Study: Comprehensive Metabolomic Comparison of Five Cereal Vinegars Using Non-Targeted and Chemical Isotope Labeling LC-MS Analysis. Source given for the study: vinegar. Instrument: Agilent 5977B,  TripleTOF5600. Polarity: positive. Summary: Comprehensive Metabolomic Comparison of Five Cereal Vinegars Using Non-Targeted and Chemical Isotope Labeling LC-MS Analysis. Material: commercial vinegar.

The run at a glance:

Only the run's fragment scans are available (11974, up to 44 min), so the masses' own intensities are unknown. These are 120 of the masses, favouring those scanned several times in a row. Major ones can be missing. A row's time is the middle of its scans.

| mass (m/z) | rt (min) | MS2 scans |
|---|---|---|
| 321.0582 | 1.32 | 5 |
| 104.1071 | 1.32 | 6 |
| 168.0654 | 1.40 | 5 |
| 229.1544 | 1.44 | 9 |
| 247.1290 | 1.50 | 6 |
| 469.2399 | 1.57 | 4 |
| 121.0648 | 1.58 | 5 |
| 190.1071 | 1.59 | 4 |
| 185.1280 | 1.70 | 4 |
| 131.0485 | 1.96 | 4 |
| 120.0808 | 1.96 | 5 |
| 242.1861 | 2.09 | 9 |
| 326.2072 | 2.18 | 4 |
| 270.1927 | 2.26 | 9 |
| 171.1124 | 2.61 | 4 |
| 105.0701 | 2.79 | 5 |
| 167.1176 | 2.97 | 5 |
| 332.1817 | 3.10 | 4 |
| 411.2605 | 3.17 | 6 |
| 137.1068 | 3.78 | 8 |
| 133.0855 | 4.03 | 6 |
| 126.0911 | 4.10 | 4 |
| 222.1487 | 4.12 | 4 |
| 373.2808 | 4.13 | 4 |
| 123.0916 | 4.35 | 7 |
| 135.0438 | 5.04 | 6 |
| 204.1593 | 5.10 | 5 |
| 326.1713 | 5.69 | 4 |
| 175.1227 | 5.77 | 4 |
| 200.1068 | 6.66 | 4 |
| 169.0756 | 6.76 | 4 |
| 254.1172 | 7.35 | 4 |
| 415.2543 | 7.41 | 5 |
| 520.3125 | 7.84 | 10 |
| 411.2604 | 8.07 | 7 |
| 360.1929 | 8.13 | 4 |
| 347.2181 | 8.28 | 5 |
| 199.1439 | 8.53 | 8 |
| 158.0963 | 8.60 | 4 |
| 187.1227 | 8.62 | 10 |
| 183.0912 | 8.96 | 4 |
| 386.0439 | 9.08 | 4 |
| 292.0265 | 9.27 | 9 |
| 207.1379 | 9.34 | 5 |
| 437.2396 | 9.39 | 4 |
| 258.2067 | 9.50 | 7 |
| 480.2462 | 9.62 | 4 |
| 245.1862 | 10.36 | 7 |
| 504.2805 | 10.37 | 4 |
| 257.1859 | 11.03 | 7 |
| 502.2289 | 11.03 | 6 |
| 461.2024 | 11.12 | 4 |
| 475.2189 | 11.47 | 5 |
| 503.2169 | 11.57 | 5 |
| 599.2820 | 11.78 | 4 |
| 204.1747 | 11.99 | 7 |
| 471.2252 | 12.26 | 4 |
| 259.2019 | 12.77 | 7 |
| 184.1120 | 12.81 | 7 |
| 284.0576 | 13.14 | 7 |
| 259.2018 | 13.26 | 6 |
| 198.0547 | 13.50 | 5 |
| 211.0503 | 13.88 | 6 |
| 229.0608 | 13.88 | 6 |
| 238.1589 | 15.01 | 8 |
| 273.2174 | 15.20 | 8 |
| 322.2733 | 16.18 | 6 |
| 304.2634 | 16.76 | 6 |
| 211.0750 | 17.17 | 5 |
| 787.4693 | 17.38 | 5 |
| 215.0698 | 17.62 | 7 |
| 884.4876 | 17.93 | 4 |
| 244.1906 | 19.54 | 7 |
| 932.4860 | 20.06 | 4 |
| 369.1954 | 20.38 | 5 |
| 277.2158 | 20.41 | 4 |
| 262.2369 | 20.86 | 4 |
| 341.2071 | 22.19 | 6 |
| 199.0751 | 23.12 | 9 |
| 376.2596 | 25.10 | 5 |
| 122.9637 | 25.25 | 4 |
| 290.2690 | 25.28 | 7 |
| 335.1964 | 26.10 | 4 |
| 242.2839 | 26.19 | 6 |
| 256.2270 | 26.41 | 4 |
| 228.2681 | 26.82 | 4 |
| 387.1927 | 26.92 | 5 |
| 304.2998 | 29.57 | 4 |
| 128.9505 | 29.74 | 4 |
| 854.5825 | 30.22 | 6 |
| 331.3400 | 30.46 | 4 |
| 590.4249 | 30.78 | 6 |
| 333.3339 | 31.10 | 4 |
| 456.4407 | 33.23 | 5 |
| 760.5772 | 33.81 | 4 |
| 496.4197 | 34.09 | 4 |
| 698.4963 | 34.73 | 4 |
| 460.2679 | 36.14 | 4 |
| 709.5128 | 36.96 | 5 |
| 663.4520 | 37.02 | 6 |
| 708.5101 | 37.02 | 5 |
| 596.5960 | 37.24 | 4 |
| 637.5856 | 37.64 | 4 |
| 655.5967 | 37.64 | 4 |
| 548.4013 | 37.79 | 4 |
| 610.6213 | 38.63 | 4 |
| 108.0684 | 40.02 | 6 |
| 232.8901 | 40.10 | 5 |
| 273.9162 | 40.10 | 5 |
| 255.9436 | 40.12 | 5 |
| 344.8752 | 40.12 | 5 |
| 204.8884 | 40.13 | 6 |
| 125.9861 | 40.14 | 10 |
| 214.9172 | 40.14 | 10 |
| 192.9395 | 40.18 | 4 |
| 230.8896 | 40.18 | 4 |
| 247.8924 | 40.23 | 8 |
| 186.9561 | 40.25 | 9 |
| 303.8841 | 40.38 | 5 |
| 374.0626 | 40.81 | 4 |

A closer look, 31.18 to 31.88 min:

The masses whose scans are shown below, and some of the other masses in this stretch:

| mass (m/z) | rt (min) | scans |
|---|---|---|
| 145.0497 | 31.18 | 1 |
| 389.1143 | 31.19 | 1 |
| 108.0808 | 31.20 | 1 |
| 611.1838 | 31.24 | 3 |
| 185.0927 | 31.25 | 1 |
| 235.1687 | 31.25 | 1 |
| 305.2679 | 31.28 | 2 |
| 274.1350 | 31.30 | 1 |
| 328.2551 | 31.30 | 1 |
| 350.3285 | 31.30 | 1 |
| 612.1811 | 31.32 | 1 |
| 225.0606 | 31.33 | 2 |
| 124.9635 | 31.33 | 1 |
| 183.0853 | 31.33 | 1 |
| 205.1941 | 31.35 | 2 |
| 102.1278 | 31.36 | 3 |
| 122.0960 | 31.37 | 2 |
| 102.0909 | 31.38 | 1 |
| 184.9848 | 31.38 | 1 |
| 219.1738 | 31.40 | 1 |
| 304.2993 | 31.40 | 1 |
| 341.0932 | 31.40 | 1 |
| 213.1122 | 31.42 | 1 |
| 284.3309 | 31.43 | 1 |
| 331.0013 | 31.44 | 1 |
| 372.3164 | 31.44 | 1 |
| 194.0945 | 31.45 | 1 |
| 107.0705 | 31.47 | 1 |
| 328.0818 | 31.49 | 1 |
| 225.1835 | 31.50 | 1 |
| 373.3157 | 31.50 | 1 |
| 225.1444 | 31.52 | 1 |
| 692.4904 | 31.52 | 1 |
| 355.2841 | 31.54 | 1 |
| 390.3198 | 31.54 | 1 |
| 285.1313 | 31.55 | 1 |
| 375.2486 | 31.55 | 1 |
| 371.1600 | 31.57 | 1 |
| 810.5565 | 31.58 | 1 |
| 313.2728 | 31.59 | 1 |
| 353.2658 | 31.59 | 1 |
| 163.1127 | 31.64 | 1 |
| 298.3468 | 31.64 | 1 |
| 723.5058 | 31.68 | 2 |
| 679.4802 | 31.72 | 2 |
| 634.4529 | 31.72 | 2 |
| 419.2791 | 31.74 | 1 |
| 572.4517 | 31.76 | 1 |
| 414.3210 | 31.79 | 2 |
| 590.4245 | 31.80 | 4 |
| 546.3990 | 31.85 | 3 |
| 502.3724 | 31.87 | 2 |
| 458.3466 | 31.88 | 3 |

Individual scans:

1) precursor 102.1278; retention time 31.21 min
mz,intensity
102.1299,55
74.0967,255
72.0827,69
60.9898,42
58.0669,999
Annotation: Tentative composition C6H16N+. The call may need more than this one scan. Much of the strong signal is not assigned to this ion.

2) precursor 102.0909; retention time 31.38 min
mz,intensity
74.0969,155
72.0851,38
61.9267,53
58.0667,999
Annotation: Tentative composition C5H12NO+. The call may need more than this one scan. Much of the strong signal is not assigned to this ion.

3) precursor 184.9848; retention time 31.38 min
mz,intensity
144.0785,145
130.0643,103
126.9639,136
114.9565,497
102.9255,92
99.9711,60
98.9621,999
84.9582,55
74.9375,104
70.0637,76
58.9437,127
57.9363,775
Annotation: Likely inorganic or metal-containing ion. Confidence 0.80.

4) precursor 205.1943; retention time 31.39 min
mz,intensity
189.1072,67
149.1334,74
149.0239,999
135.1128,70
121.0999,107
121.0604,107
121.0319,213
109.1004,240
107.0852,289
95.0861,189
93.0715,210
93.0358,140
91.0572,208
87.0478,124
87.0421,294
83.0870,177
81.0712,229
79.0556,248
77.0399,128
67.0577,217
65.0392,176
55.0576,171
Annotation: Composition C15H25+; not identified further. Much of the strong signal is not assigned to this ion.

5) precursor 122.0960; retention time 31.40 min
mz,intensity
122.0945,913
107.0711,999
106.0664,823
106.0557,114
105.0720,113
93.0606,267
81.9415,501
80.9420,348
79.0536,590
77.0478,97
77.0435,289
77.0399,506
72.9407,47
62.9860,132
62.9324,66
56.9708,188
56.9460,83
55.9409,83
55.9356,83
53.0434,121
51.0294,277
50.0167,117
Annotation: Fragments with one fitting formula: 107.0711 C4H11O3+, 106.0664 C7H8N+.

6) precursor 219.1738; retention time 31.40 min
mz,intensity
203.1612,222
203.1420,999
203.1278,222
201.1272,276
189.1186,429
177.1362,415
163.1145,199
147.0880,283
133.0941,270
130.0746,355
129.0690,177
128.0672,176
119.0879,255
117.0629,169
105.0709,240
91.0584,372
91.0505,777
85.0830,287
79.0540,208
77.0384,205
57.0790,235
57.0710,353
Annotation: Fragments with one fitting formula: 105.0709 C8H9+, 79.0540 C6H7+, 77.0384 C6H5+, 57.0710 C4H9+.

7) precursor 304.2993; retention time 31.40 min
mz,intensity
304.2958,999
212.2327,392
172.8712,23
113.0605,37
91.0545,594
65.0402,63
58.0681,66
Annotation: Fragments with one fitting formula: 91.0545 C7H7+.

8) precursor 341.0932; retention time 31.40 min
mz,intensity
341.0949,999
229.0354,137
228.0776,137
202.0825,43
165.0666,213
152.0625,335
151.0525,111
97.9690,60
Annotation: Likely formula C19H17O4P ([M+H]+, ion C19H18O4P+).

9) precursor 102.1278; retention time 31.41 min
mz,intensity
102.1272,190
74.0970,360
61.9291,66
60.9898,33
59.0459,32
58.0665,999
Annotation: Composition C6H16N+; not identified further. A better scan would help confirm this.

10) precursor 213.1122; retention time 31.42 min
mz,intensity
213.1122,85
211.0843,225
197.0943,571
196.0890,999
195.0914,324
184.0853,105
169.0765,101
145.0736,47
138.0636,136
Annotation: Likely formula C12H12N4 ([M+H]+, ion C12H13N4+).

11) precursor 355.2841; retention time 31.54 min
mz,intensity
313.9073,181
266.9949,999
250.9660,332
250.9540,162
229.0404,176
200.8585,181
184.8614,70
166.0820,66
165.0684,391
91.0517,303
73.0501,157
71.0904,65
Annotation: Tentative composition C21H39O4+. The call may need more than this one scan.

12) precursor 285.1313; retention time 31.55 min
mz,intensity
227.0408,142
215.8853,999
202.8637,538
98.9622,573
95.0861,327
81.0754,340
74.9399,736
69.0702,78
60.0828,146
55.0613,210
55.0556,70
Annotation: Fragments with one fitting formula: 95.0861 C7H11+, 69.0702 C5H9+.

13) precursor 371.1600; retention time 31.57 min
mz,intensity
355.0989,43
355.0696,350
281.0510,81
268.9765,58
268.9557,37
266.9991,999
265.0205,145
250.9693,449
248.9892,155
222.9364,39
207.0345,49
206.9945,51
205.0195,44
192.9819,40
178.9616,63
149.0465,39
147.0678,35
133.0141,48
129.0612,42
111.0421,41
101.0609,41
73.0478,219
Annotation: Likely siloxane background ion. Confidence 0.95.

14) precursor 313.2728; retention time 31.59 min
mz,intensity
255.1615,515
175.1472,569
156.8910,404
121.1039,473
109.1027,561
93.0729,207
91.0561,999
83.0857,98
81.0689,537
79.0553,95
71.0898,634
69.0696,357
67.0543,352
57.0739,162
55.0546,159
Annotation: Composition C19H37O3+; not identified further. Much of the strong signal is not assigned to this ion.

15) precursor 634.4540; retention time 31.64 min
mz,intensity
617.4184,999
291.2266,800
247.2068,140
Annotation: Tentative composition C33H64NO10+. A better scan would help confirm this.

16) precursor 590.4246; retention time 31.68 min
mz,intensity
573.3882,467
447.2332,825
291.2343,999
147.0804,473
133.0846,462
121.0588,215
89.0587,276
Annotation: Tentatively CCCCCCCCCc1ccc(OCCOCCOCCOCCOCCOCCOCCOCCO)cc1 (C31H56O9, [M+NH4]+).

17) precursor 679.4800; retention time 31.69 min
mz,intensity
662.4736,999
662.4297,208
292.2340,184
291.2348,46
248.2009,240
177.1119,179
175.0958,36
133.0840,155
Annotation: Composition C35H68NO11+; not identified further. What was isolated is the M+1 isotope of that ion.

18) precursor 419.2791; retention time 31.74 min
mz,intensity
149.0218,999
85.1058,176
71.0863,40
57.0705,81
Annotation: Tentative composition C25H39O5+. The call may need more than this one scan. Much of the strong signal is not assigned to this ion.

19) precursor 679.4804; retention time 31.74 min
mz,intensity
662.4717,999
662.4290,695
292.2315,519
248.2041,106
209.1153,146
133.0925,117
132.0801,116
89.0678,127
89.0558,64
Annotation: Tentative composition C35H68NO11+. What was isolated is the M+1 isotope of that ion.

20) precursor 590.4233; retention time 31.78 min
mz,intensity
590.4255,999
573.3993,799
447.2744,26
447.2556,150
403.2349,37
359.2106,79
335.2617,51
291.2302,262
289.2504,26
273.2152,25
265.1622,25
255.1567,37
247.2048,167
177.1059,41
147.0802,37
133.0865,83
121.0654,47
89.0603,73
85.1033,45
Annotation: Precursor loses NH3 to 573.3993. Fragments with one fitting formula: 133.0865 C6H13O3+, 121.0654 C8H9O+, 89.0603 C4H9O2+.

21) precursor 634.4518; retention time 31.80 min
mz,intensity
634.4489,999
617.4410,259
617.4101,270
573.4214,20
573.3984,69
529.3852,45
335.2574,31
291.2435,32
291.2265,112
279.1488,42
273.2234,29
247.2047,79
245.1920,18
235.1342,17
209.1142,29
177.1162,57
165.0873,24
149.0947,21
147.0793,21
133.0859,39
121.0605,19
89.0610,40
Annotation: Composition C33H64NO10+; not identified further.

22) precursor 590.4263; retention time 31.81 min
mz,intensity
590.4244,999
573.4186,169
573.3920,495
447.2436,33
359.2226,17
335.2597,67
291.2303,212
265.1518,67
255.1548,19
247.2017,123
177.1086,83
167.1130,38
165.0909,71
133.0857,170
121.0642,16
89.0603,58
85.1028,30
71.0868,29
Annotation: Composition C31H60NO9+; not identified further.

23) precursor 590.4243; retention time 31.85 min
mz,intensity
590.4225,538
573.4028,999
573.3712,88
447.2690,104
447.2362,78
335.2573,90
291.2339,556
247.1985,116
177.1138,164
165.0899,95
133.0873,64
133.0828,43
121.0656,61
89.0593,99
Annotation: Tentatively CCCCCCCCCc1ccc(OCCOCCOCCOCCOCCOCCOCCOCCO)cc1 or a related isomer (C31H56O9, [M+NH4]+). Confidence 0.52.
Ranked candidates for C31H56O9 [M+NH4]+: CCCCCCCCCc1ccc(OCCOCCOCCOCCOCCOCCOCCOCCO)cc1, p=0.43; CCCCCCC(C)(C)c1ccc(OCCOCCOCCOCCOCCOCCOCCOCCO)cc1, p=0.11; CCCCC(CCCC)c1ccc(OCCOCCOCCOCCOCCOCCOCCOCCO)cc1, p=0.04; CCC(C)CCC(CC)c1ccc(OCCOCCOCCOCCOCCOCCOCCOCCO)cc1, p=0.04; other, p=0.38
Annotated peaks: m/z 590.4225 C31H60NO9+ (precursor); m/z 573.4028 C31H57O9+; m/z 291.2339 C19H31O2+; m/z 121.0656 C8H9O+

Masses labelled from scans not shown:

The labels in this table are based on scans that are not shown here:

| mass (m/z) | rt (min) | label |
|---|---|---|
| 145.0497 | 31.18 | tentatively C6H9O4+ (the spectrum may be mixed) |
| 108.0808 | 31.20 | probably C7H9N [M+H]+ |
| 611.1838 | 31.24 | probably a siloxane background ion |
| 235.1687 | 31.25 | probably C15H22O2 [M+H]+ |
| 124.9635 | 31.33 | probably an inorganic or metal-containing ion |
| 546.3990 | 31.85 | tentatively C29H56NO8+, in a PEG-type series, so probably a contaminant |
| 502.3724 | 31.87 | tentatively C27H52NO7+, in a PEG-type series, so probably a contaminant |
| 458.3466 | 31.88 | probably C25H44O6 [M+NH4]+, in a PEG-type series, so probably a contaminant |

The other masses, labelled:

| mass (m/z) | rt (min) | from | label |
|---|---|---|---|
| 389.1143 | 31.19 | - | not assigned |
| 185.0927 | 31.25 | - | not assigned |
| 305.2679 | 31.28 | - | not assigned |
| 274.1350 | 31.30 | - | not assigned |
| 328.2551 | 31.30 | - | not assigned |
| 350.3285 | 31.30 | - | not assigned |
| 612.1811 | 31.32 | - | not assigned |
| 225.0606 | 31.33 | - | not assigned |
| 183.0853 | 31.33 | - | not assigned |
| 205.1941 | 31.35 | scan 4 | probably C15H25+ (the spectrum may be mixed) |
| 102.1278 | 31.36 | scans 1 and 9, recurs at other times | tentatively C6H16N+ (the spectrum may be mixed) (perhaps background, or a peak's tail) |
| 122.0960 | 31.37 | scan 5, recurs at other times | not assigned (perhaps background, or a peak's tail) |
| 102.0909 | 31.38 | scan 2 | tentatively C5H12NO+ (the spectrum may be mixed) |
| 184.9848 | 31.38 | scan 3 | probably an inorganic or metal-containing ion |
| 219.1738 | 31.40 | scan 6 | not assigned |
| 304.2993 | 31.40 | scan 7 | not assigned |
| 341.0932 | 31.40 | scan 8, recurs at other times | probably C19H17O4P [M+H]+ (perhaps background, or a peak's tail) |
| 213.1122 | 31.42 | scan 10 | probably C12H12N4 [M+H]+ |
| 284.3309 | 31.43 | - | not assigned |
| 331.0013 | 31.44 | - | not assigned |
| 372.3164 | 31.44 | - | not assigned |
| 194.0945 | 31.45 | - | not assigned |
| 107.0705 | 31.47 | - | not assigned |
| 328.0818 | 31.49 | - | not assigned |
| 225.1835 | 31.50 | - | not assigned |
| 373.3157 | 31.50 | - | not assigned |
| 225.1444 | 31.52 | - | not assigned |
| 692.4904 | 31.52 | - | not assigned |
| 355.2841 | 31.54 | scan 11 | tentatively C21H39O4+ |
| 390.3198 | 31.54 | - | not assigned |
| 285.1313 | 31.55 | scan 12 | not assigned |
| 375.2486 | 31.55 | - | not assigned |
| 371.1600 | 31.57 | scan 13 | probably a siloxane background ion |
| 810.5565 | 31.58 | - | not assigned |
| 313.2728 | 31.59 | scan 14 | probably C19H37O3+ (the spectrum may be mixed) |
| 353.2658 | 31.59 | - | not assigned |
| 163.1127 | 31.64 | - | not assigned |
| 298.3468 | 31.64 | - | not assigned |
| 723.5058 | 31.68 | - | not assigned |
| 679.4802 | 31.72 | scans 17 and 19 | perhaps an isotope peak of C35H68NO11+ |
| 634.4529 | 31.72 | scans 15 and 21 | tentatively C33H64NO10+, in a PEG-type series, so probably a contaminant |
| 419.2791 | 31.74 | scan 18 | tentatively C25H39O5+ (the spectrum may be mixed) |
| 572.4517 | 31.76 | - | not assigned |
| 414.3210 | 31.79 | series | likely a PEG-type polymer or detergent, in a series with steps of C2H4O |
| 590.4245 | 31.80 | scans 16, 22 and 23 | tentatively CCCCCCCCCc1ccc(OCCOCCOCCOCCOCCOCCOCCOCCO)cc1, C31H56O9 [M+NH4]+, usually a lab contaminant |